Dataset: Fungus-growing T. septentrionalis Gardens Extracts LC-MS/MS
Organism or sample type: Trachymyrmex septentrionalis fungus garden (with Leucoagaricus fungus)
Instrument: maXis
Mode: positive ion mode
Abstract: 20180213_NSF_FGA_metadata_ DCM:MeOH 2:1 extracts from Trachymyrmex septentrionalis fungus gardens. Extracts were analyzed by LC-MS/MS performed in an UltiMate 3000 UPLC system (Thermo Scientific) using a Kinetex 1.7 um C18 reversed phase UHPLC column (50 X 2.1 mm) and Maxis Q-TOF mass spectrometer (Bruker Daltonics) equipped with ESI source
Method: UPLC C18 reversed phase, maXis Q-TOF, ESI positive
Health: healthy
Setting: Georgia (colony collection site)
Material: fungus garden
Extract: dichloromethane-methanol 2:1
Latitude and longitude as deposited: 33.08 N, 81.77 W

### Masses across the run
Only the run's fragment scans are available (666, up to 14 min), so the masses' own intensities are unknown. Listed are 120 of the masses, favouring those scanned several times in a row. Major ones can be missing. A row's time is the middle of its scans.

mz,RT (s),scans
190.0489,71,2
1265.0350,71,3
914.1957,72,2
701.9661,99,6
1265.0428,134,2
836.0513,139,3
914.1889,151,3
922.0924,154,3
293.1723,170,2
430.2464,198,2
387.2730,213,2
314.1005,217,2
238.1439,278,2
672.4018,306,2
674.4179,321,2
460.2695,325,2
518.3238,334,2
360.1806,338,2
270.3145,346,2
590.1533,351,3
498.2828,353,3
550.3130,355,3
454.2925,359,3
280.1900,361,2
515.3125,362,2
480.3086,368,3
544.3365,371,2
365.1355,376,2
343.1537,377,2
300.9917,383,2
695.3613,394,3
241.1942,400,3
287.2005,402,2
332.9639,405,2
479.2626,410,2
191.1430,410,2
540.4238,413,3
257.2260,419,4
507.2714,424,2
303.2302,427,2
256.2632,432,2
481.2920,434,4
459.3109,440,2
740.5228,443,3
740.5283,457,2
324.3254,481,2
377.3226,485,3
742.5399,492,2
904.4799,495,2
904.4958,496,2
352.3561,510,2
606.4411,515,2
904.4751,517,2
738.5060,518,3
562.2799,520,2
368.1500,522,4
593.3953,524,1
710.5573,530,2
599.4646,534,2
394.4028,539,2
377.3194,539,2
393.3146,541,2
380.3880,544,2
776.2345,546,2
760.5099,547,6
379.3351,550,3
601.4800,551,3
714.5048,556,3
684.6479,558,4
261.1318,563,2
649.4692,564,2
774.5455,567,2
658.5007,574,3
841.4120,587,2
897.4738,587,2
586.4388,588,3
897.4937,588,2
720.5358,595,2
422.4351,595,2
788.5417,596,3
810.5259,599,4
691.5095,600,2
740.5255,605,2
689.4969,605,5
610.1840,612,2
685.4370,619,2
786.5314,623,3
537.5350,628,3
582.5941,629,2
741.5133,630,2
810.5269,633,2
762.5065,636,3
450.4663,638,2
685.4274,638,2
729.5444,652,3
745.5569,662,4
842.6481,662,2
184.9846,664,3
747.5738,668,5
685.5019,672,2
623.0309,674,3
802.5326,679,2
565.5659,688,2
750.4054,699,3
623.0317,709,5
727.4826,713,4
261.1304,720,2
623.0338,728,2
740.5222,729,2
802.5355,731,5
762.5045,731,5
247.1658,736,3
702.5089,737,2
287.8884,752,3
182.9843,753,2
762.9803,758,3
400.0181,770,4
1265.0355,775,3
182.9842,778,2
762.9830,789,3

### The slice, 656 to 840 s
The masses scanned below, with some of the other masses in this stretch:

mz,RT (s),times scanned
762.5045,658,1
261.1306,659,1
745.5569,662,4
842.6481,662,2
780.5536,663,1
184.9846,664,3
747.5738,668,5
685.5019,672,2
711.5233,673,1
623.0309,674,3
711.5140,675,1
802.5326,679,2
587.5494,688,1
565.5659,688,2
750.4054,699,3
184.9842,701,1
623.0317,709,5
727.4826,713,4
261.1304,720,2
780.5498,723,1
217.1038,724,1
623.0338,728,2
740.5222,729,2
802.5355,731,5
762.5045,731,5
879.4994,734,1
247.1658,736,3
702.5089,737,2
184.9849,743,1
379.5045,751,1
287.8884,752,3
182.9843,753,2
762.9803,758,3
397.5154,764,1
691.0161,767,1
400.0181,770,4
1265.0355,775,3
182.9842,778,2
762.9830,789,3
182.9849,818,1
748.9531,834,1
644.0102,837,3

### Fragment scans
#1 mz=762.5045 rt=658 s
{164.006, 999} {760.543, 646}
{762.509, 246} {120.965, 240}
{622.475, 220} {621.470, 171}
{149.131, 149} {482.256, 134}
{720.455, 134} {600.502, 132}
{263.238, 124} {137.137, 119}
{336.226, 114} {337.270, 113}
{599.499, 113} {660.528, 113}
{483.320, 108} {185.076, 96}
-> Best ion formula, uncertain: C41H74NNaO8P+.

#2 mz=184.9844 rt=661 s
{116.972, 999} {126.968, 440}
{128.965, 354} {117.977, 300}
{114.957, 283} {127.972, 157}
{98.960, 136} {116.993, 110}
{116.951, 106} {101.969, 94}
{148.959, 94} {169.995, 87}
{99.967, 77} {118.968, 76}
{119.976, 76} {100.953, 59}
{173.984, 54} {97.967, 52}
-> Likely inorganic or metal-containing ion. (p = 0.80)

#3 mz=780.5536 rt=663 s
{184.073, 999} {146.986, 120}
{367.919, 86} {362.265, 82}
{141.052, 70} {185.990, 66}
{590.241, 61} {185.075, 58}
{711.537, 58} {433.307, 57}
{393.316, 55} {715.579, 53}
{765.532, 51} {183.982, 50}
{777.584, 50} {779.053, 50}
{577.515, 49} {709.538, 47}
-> Probably PC 36:5, C44H78NO8P, as [M+H]+. (p = 0.87).
Peaks: 184.073: C5H15NO4P+; 433.307: C23H46O5P+; 711.537: C41H76O7P+ (C3H3NO lost)

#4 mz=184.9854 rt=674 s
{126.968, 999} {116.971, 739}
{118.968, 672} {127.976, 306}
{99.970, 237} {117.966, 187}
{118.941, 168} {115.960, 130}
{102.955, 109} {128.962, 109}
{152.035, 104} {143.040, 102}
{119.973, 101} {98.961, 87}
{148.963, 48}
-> Likely inorganic or metal-containing ion. (p = 0.80)

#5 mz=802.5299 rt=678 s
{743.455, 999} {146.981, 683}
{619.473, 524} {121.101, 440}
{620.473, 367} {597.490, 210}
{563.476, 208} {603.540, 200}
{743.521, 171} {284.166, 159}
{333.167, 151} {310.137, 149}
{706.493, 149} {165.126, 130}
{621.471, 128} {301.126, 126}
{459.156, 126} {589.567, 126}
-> Best ion formula, uncertain: C46H77NO8P+. A better scan would help confirm this. (p = 0.73).
Peaks: 121.101: C9H13+; 284.166: C18H22NO2+; 589.567: C43H73+; 706.493: C44H69NO4P+; 743.521: C44H74NO6P+•

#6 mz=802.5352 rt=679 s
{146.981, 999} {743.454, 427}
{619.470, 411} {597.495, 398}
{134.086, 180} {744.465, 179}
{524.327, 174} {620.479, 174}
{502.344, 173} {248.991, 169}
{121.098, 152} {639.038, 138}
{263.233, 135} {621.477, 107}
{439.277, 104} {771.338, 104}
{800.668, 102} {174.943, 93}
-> Best ion formula, uncertain: C46H77NO8P+.

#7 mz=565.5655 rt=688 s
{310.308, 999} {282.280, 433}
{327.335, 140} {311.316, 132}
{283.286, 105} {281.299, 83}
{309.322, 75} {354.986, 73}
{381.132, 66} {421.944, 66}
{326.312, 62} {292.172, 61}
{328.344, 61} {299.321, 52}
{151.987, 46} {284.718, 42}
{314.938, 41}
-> Ion formula C36H73N2O2+; adduct and structure open. A better scan would help confirm this.

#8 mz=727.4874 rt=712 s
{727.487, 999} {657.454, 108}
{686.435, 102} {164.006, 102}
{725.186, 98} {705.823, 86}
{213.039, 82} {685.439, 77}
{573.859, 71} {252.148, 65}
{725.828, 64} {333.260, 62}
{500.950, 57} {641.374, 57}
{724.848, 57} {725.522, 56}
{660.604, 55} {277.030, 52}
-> Best ion formula, uncertain: C38H73NaO9P+. Another ion of the same compound would help confirm this.

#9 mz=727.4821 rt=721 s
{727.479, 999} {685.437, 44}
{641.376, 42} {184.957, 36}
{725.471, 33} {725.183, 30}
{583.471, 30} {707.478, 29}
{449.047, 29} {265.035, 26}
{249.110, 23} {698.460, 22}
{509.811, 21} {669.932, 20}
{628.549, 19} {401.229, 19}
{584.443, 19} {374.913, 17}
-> Mass differences fit HF to 707.478, C3H6 to 685.437.

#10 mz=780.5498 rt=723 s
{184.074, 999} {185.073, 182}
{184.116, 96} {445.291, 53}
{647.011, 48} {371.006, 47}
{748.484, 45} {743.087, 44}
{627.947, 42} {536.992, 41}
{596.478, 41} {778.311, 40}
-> Likely formula C44H78NO8P ([M+H]+, ion C44H79NO8P+). (p = 0.90). Class: Glycerophospholipids.
Peaks: 184.074: C5H15NO4P+; 445.291: C20H46O8P+

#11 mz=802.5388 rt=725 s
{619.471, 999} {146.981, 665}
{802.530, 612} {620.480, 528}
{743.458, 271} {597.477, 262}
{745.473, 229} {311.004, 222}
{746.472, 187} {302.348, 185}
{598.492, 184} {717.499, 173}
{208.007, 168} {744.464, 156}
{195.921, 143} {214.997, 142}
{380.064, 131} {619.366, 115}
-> Tentatively the lipid PC 36:5 (C44H78NO8P, [M+Na]+). A better scan would help confirm this. (p = 0.65).
Peaks: 619.366: C32H55NNaO7P+•; 743.458: C41H69NaO8P+ (C3H9N lost); 744.464: C40H68NNaO8P+ (C4H10 lost); 745.473: C41H71NaO8P+ (C3H7N lost); 746.472: C40H70NNaO8P+ (C4H8 lost); 802.530: C44H78NNaO8P+ precursor

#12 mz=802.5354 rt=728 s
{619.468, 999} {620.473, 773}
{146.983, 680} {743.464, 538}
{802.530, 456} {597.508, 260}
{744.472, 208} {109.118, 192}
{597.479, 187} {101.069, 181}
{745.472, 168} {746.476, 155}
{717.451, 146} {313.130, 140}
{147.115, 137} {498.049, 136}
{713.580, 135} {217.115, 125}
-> Tentatively the lipid PC 36:5 (C44H78NO8P, [M+Na]+). (p = 0.58).
Peaks: 717.451: C39H67NaO8P+ (C5H11N lost); 743.464: C41H69NaO8P+ (C3H9N lost); 744.472: C41H70NaO8P+•; 745.472: C40H69NNaO8P+•; 746.476: C40H70NNaO8P+ (C4H8 lost); 802.530: C44H78NNaO8P+ precursor

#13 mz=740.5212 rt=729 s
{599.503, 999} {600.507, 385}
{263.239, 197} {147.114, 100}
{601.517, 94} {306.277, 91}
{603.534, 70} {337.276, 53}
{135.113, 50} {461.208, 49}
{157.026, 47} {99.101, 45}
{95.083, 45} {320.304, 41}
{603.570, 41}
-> phosphatidylethanolamine; PE 36:4; C41H74NO8P; [M+H]+.
Peaks: 157.026: C3H10O5P+; 263.239: C18H31O+; 337.276: C21H37O3+; 599.503: C39H67O4+; 601.517: C39H69O4+; 603.534: C39H71O4+; 603.570: C40H75O3+

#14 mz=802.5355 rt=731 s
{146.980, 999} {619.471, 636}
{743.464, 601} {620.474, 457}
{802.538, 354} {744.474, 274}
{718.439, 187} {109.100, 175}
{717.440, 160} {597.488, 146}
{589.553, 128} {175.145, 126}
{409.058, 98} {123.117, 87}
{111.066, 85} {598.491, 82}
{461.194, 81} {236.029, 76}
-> Best ion formula, uncertain: C44H78NNaO8P+. (p = 0.81).
Peaks: 123.117: C9H15+; 236.029: C5H12NNaO6P+; 598.491: C33H70NNaO4P+; 717.440: C38H65NNaO8P+•; 718.439: C38H66NNaO8P+ (C6H12 lost); 743.464: C41H69NaO8P+ (C3H9N lost); 744.474: C41H70NaO8P+•; 802.538: C44H78NNaO8P+ precursor

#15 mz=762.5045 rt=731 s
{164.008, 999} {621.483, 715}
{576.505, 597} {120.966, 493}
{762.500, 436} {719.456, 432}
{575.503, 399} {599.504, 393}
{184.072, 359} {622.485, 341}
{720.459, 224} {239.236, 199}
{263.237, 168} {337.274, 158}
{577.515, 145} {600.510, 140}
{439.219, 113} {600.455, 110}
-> Comes out with scan 13, and together they fit one molecule, C41H74NO8P, as [M+H]+ there and [M+Na]+ here. The ion is then C41H74NNaO8P+.
Peaks: 164.008: C2H8NNaO4P+; 239.236: C16H31O+; 263.237: C18H31O+; 621.483: C39H66NaO4+; 720.459: C38H68NNaO8P+ (C3H6 lost); 762.500: C41H74NNaO8P+ precursor

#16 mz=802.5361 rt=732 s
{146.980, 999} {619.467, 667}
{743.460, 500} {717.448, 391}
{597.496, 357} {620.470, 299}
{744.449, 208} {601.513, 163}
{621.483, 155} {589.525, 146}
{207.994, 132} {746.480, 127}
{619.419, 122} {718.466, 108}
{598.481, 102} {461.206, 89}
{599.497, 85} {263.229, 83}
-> Best ion formula, uncertain: C46H77NO8P+. (p = 0.63). Class: Glycerophospholipids.
Peaks: 717.448: C41H66O8P+ (C5H11N lost); 718.466: C44H65NO5P+; 743.460: C43H68O8P+ (C3H9N lost); 746.480: C42H69NO8P+ (C4H8 lost)

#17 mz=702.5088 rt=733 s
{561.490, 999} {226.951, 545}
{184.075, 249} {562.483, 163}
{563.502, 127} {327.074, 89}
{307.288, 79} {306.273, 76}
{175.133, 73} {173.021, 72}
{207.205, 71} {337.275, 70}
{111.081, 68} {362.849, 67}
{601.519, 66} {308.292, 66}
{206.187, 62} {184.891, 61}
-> Best ion formula, uncertain: C38H73NO8P+. (p = 0.86).
Peaks: 111.081: C7H11O+; 173.021: C3H10O6P+; 175.133: C9H19O3+; 337.275: C21H37O3+; 561.490: C36H65O4+; 562.483: C35H64NO4+; 563.502: C36H67O4+

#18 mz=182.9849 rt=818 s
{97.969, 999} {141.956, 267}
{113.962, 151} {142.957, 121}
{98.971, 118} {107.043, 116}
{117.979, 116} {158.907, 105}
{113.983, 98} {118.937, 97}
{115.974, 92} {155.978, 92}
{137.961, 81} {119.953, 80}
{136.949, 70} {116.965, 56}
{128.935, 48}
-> Likely inorganic or metal-containing ion. A better scan would help confirm this. (p = 0.76)

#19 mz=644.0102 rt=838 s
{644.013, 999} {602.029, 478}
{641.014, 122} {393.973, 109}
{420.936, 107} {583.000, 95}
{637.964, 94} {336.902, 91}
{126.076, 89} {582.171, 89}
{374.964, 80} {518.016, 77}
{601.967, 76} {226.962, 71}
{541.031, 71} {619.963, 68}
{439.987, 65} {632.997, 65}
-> Mass differences fit C3H6 to 601.967.

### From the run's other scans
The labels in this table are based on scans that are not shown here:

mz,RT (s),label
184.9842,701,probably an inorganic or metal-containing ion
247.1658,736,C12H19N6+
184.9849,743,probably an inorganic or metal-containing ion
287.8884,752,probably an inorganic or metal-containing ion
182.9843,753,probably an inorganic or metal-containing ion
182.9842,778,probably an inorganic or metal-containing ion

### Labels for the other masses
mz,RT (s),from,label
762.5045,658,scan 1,tentatively C41H74NNaO8P+
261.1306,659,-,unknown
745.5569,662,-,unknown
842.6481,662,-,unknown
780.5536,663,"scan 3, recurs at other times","likely PC 36:5, C44H78NO8P [M+H]+ (perhaps background, or a peak's tail)"
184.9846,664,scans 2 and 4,probably an inorganic or metal-containing ion
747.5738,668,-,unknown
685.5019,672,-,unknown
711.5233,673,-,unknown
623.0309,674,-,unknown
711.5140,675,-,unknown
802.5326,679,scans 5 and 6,tentatively C46H77NO8P+
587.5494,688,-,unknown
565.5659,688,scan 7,probably C36H73N2O2+
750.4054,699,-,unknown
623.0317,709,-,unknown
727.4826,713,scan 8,tentatively C38H73NaO9P+
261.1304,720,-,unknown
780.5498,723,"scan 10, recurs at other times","probably C44H78NO8P [M+H]+ (perhaps background, or a peak's tail)"
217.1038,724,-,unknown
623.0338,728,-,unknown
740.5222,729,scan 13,"PE 36:4, C41H74NO8P [M+H]+"
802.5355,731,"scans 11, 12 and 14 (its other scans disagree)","tentatively PC 36:5, C44H78NO8P [M+Na]+"
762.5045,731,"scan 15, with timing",probably [M+Na]+ of the molecule that gives 740.5222 (PE 36:4)
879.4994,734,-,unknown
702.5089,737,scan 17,tentatively C38H73NO8P+
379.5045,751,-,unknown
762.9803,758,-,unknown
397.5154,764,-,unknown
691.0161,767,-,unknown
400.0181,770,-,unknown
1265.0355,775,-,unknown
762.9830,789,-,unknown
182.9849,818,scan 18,probably an inorganic or metal-containing ion
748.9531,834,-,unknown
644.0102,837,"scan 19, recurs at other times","unknown (perhaps background, or a peak's tail)"

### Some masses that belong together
- At 729 s, 2 masses probably come from one molecule, PE 36:4 (C41H74NO8P): 740.5222 [M+H]+ and 762.5045 [M+Na]+.